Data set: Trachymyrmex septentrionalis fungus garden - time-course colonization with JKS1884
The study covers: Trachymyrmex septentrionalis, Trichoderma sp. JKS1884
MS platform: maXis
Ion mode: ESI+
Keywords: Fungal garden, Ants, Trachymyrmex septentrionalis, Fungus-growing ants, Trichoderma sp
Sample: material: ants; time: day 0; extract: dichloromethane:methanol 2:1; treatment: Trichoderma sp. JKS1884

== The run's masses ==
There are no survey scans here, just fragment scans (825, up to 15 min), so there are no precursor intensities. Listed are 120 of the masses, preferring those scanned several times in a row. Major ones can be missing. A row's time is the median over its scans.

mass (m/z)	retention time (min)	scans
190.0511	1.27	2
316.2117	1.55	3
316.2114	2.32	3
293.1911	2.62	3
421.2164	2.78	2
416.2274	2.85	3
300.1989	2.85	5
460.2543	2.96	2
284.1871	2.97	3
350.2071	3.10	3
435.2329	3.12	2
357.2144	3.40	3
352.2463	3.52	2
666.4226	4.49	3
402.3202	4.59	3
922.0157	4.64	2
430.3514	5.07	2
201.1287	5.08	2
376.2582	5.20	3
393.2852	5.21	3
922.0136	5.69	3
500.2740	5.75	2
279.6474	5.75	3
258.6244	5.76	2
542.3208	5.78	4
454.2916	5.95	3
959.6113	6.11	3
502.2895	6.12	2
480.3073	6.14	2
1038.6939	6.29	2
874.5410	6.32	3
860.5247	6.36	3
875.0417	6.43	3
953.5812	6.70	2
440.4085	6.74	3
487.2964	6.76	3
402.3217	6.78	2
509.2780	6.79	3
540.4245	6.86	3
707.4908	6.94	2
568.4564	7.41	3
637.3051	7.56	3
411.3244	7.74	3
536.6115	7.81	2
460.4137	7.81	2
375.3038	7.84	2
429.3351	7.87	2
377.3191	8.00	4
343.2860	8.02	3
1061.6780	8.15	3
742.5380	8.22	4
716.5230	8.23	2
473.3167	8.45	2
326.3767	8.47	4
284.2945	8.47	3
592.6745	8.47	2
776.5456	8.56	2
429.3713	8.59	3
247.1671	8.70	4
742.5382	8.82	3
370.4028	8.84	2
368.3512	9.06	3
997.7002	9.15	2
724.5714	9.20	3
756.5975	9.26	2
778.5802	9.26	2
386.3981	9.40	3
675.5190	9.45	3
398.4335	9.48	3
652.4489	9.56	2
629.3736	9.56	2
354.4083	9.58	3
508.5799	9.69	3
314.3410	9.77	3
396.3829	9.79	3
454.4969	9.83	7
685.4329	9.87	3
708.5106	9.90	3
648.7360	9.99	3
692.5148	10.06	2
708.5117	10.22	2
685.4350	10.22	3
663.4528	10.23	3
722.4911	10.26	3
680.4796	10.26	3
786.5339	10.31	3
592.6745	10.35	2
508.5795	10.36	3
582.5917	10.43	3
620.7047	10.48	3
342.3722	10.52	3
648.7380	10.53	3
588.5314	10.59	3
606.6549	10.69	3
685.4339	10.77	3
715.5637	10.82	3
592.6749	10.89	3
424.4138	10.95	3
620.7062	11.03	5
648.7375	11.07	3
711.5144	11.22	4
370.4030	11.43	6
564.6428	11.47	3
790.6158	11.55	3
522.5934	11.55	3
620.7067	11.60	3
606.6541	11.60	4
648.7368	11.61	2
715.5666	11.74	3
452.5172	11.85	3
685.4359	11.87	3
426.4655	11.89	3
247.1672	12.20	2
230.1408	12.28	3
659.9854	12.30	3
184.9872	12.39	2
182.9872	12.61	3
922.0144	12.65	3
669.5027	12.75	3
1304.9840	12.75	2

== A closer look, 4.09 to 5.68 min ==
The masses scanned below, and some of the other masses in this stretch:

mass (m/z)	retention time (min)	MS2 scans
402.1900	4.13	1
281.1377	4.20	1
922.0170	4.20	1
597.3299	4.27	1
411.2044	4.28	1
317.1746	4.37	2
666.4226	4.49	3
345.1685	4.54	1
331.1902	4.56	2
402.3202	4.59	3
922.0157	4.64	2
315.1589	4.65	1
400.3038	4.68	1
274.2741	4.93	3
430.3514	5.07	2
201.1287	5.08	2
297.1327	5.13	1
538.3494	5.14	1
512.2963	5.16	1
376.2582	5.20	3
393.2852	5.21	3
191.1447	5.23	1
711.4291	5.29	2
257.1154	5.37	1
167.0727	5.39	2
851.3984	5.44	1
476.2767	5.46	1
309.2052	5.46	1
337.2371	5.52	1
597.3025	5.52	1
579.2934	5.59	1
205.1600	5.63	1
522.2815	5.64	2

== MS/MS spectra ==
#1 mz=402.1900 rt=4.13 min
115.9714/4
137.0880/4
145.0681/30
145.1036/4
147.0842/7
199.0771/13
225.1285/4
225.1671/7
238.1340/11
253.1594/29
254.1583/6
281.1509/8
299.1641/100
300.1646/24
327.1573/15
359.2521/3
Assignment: Ion formula probably C22H28NO6+. This scan alone may not settle the call.
Peak assignments:
  299.1641 = C19H23O3+
  253.1594 = C18H21O+
  225.1285 = C16H17O+
  199.0771 = C13H11O2+

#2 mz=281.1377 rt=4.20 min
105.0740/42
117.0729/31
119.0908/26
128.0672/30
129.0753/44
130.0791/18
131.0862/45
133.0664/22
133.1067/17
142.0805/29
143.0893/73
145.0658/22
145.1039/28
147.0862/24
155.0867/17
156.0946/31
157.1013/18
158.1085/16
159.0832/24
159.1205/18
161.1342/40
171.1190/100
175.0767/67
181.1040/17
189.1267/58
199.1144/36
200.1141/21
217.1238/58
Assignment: Composition C15H21O5+; not identified further. This scan alone may not settle the call.

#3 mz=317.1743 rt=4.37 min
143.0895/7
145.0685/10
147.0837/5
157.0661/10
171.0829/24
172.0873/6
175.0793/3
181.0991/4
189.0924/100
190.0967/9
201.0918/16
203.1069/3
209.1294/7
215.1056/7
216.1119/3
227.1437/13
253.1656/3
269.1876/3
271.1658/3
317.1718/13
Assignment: C19H25O4+; most likely C19H24O4 as [M+H]+. No structure assigned. This scan alone may not settle the call.
Peak assignments:
  227.1437 = C16H19O+
  201.0918 = C13H13O2+
  189.0924 = C12H13O2+
  157.0661 = C11H9O+

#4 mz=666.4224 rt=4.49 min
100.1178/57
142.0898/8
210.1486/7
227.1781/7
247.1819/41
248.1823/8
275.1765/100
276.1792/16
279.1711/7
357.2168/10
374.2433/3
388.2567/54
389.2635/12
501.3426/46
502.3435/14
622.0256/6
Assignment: C37H56N5O6+; most likely C37H55N5O6 as [M+H]+. No structure assigned.
Peak assignments:
  388.2567 = C17H34N5O5+
  279.1711 = C15H23N2O3+
  275.1765 = C16H23N2O2+
  247.1819 = C15H23N2O+
  227.1781 = C12H23N2O2+

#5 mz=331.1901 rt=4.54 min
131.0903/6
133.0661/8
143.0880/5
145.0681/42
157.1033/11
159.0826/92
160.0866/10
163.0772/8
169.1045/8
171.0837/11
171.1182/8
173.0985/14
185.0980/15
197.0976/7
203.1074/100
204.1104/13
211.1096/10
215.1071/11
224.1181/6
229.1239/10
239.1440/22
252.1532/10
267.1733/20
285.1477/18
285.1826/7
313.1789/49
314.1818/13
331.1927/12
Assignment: Composition C20H27O4+; not identified further. This scan alone may not settle the call.

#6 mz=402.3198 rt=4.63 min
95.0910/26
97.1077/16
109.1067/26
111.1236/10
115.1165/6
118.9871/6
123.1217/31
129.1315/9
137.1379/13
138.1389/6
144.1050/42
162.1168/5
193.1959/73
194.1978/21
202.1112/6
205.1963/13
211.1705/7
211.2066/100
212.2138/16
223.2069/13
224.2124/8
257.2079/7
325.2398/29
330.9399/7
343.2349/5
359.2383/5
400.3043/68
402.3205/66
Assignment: Ion formula probably C22H44NO5+.

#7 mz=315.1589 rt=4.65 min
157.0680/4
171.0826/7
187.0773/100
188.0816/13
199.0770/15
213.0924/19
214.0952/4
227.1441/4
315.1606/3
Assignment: [M+H]+ of C19H22O4; best candidate, uncertain: CC(=O)c1ccc2c(c1)C(=O)CC1C(C)(C(=O)O)CCCC21C.
Chance of each structure for C19H22O4 [M+H]+:
  CC(=O)c1ccc2c(c1)C(=O)CC1C(C)(C(=O)O)CCCC21C 60%
  other 40%
Peak assignments:
  315.1606 = C19H23O4+ precursor
  213.0924 = C14H13O2+
  199.0770 = C13H11O2+
  187.0773 = C12H11O2+

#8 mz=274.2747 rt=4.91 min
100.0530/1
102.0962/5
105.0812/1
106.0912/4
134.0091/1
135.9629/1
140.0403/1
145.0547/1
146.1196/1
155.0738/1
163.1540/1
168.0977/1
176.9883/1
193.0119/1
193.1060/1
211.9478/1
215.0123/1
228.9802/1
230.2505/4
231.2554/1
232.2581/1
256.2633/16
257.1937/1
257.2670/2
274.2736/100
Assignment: C16H36NO2+; most likely C16H35NO2 as [M+H]+. No structure assigned.
Chance of each structure:
  Palmitic acid, CCCCCCCCCCCCCCCC(=O)O as [M+NH4]+ 19%
  Lauryldiethanolamine, CCCCCCCCCCCCN(CCO)CCO as [M+H]+ 8%
  other 73%
Peak assignments:
  274.2736 = C16H36NO2+ precursor
  256.2633 = C16H34NO+
  230.2505 = C14H32NO+

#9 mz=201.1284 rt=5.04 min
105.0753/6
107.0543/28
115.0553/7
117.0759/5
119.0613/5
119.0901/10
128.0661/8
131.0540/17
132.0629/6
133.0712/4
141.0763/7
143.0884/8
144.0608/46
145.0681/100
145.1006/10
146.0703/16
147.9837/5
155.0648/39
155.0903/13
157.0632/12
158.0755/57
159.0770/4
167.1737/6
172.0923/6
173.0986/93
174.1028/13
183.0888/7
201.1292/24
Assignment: Ion formula probably C14H17O+. This scan alone may not settle the call. Some main peaks are unassigned, so the spectrum may be mixed.

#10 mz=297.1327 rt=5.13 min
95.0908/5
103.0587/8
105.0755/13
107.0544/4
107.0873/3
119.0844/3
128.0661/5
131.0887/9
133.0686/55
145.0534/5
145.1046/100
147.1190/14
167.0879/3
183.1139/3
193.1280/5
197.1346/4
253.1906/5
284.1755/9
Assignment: Composition C15H21O6+; not identified further. This scan alone may not settle the call. Some main peaks are unassigned, so the spectrum may be mixed.

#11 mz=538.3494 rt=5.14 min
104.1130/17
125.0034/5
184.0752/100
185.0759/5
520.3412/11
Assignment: C26H53NO8P+; most likely C26H52NO8P as [M+H]+. No structure assigned. Likely class: Glycerophospholipids.
Peak assignments:
  520.3412 = C26H51NO7P+
  184.0752 = C5H15NO4P+

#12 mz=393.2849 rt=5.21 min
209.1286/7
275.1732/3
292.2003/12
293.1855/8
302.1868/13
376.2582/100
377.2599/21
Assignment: Composition C21H37N4O3+; not identified further. Another ion of the same compound would help confirm this.

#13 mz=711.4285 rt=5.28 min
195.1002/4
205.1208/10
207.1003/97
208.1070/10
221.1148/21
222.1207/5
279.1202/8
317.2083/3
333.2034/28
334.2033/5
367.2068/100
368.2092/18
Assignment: Ion formula probably C36H64NaO12+.
Peak assignments:
  333.2034 = C18H30NaO4+
  221.1148 = C11H18NaO3+
  207.1003 = C10H16NaO3+
  205.1208 = C11H18NaO2+

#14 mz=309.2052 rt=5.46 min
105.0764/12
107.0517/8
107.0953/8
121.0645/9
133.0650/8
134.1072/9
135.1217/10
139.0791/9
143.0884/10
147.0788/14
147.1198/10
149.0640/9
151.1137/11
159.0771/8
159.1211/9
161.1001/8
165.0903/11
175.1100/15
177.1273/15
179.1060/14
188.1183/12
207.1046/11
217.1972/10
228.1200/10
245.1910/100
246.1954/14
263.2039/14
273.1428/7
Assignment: Composition C18H29O4+; not identified further.

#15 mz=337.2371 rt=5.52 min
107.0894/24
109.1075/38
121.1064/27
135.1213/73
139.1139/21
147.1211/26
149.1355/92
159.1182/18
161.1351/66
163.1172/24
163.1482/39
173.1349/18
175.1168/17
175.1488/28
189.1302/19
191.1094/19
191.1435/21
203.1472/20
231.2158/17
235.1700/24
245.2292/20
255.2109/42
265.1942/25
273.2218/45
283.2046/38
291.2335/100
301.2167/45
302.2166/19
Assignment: Composition C20H33O4+; not identified further. This scan alone may not settle the call. Some main peaks are unassigned, so the spectrum may be mixed.

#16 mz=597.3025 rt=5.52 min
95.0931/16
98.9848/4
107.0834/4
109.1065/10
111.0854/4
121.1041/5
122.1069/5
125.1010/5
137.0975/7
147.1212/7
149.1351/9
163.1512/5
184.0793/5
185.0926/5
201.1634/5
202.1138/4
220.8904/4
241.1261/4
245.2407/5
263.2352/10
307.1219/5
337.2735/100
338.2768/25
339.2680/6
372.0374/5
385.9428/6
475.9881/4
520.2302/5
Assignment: Likely the lipid LPI 18:2 (C27H49O12P, [M+H]+).
Peak assignments:
  337.2735 = C21H37O3+
  137.0975 = C9H13O+
  98.9848 = H4O4P+

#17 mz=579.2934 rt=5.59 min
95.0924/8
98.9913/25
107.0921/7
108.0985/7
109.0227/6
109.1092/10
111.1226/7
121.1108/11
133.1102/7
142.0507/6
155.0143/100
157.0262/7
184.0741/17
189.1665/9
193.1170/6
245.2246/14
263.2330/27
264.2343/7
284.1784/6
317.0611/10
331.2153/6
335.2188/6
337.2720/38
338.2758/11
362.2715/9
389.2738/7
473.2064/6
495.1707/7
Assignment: Appears at about the same time as scan 16, and together they fit one molecule, C27H49O12P, as [M+H]+ there and [M+H-H2O]+ here. The ion is then C27H48O11P+.

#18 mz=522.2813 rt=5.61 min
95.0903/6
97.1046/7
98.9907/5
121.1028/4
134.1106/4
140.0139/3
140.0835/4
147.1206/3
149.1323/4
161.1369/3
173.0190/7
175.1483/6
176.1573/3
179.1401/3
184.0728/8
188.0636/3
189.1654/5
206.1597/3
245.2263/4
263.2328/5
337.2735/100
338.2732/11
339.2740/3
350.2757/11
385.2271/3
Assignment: Composition C24H45NO9P+; not identified further. Likely class: Glycerophospholipids.
Peak assignments:
  337.2735 = C21H37O3+
  189.1654 = C14H21+
  175.1483 = C13H19+
  149.1323 = C11H17+

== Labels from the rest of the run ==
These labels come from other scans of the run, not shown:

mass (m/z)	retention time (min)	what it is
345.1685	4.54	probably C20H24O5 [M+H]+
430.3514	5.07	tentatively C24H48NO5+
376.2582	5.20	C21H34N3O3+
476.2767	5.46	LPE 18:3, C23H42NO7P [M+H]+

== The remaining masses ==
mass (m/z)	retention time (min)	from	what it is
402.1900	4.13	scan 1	tentatively C22H28NO6+
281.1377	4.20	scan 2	probably C15H21O5+
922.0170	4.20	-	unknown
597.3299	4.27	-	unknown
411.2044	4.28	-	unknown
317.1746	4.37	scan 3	probably C19H24O4 [M+H]+
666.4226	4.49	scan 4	probably C37H55N5O6 [M+H]+
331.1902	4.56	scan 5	probably C20H27O4+
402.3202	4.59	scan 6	tentatively C22H44NO5+
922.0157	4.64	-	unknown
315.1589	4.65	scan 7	tentatively CC(=O)c1ccc2c(c1)C(=O)CC1C(C)(C(=O)O)CCCC21C, C19H22O4 [M+H]+
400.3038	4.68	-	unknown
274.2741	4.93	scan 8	probably C16H35NO2 [M+H]+
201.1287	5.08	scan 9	tentatively C14H17O+ (the spectrum may be mixed)
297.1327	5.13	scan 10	probably C15H21O6+ (the spectrum may be mixed)
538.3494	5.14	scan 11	probably C26H52NO8P [M+H]+
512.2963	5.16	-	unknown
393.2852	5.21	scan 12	probably C21H37N4O3+
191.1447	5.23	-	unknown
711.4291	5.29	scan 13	tentatively C36H64NaO12+
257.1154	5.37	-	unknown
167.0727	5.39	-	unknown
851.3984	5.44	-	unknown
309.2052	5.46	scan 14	probably C18H29O4+
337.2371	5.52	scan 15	probably C20H33O4+ (the spectrum may be mixed)
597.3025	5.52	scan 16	likely LPI 18:2, C27H49O12P [M+H]+
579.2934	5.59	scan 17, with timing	probably [M+H-H2O]+ of the molecule that gives 597.3025 (likely LPI 18:2)
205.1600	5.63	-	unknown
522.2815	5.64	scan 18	C24H45NO9P+

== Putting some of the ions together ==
- At 5.52 min, 2 masses probably come from one molecule, likely LPI 18:2 (C27H49O12P): 597.3025 [M+H]+ and 579.2934 [M+H-H2O]+.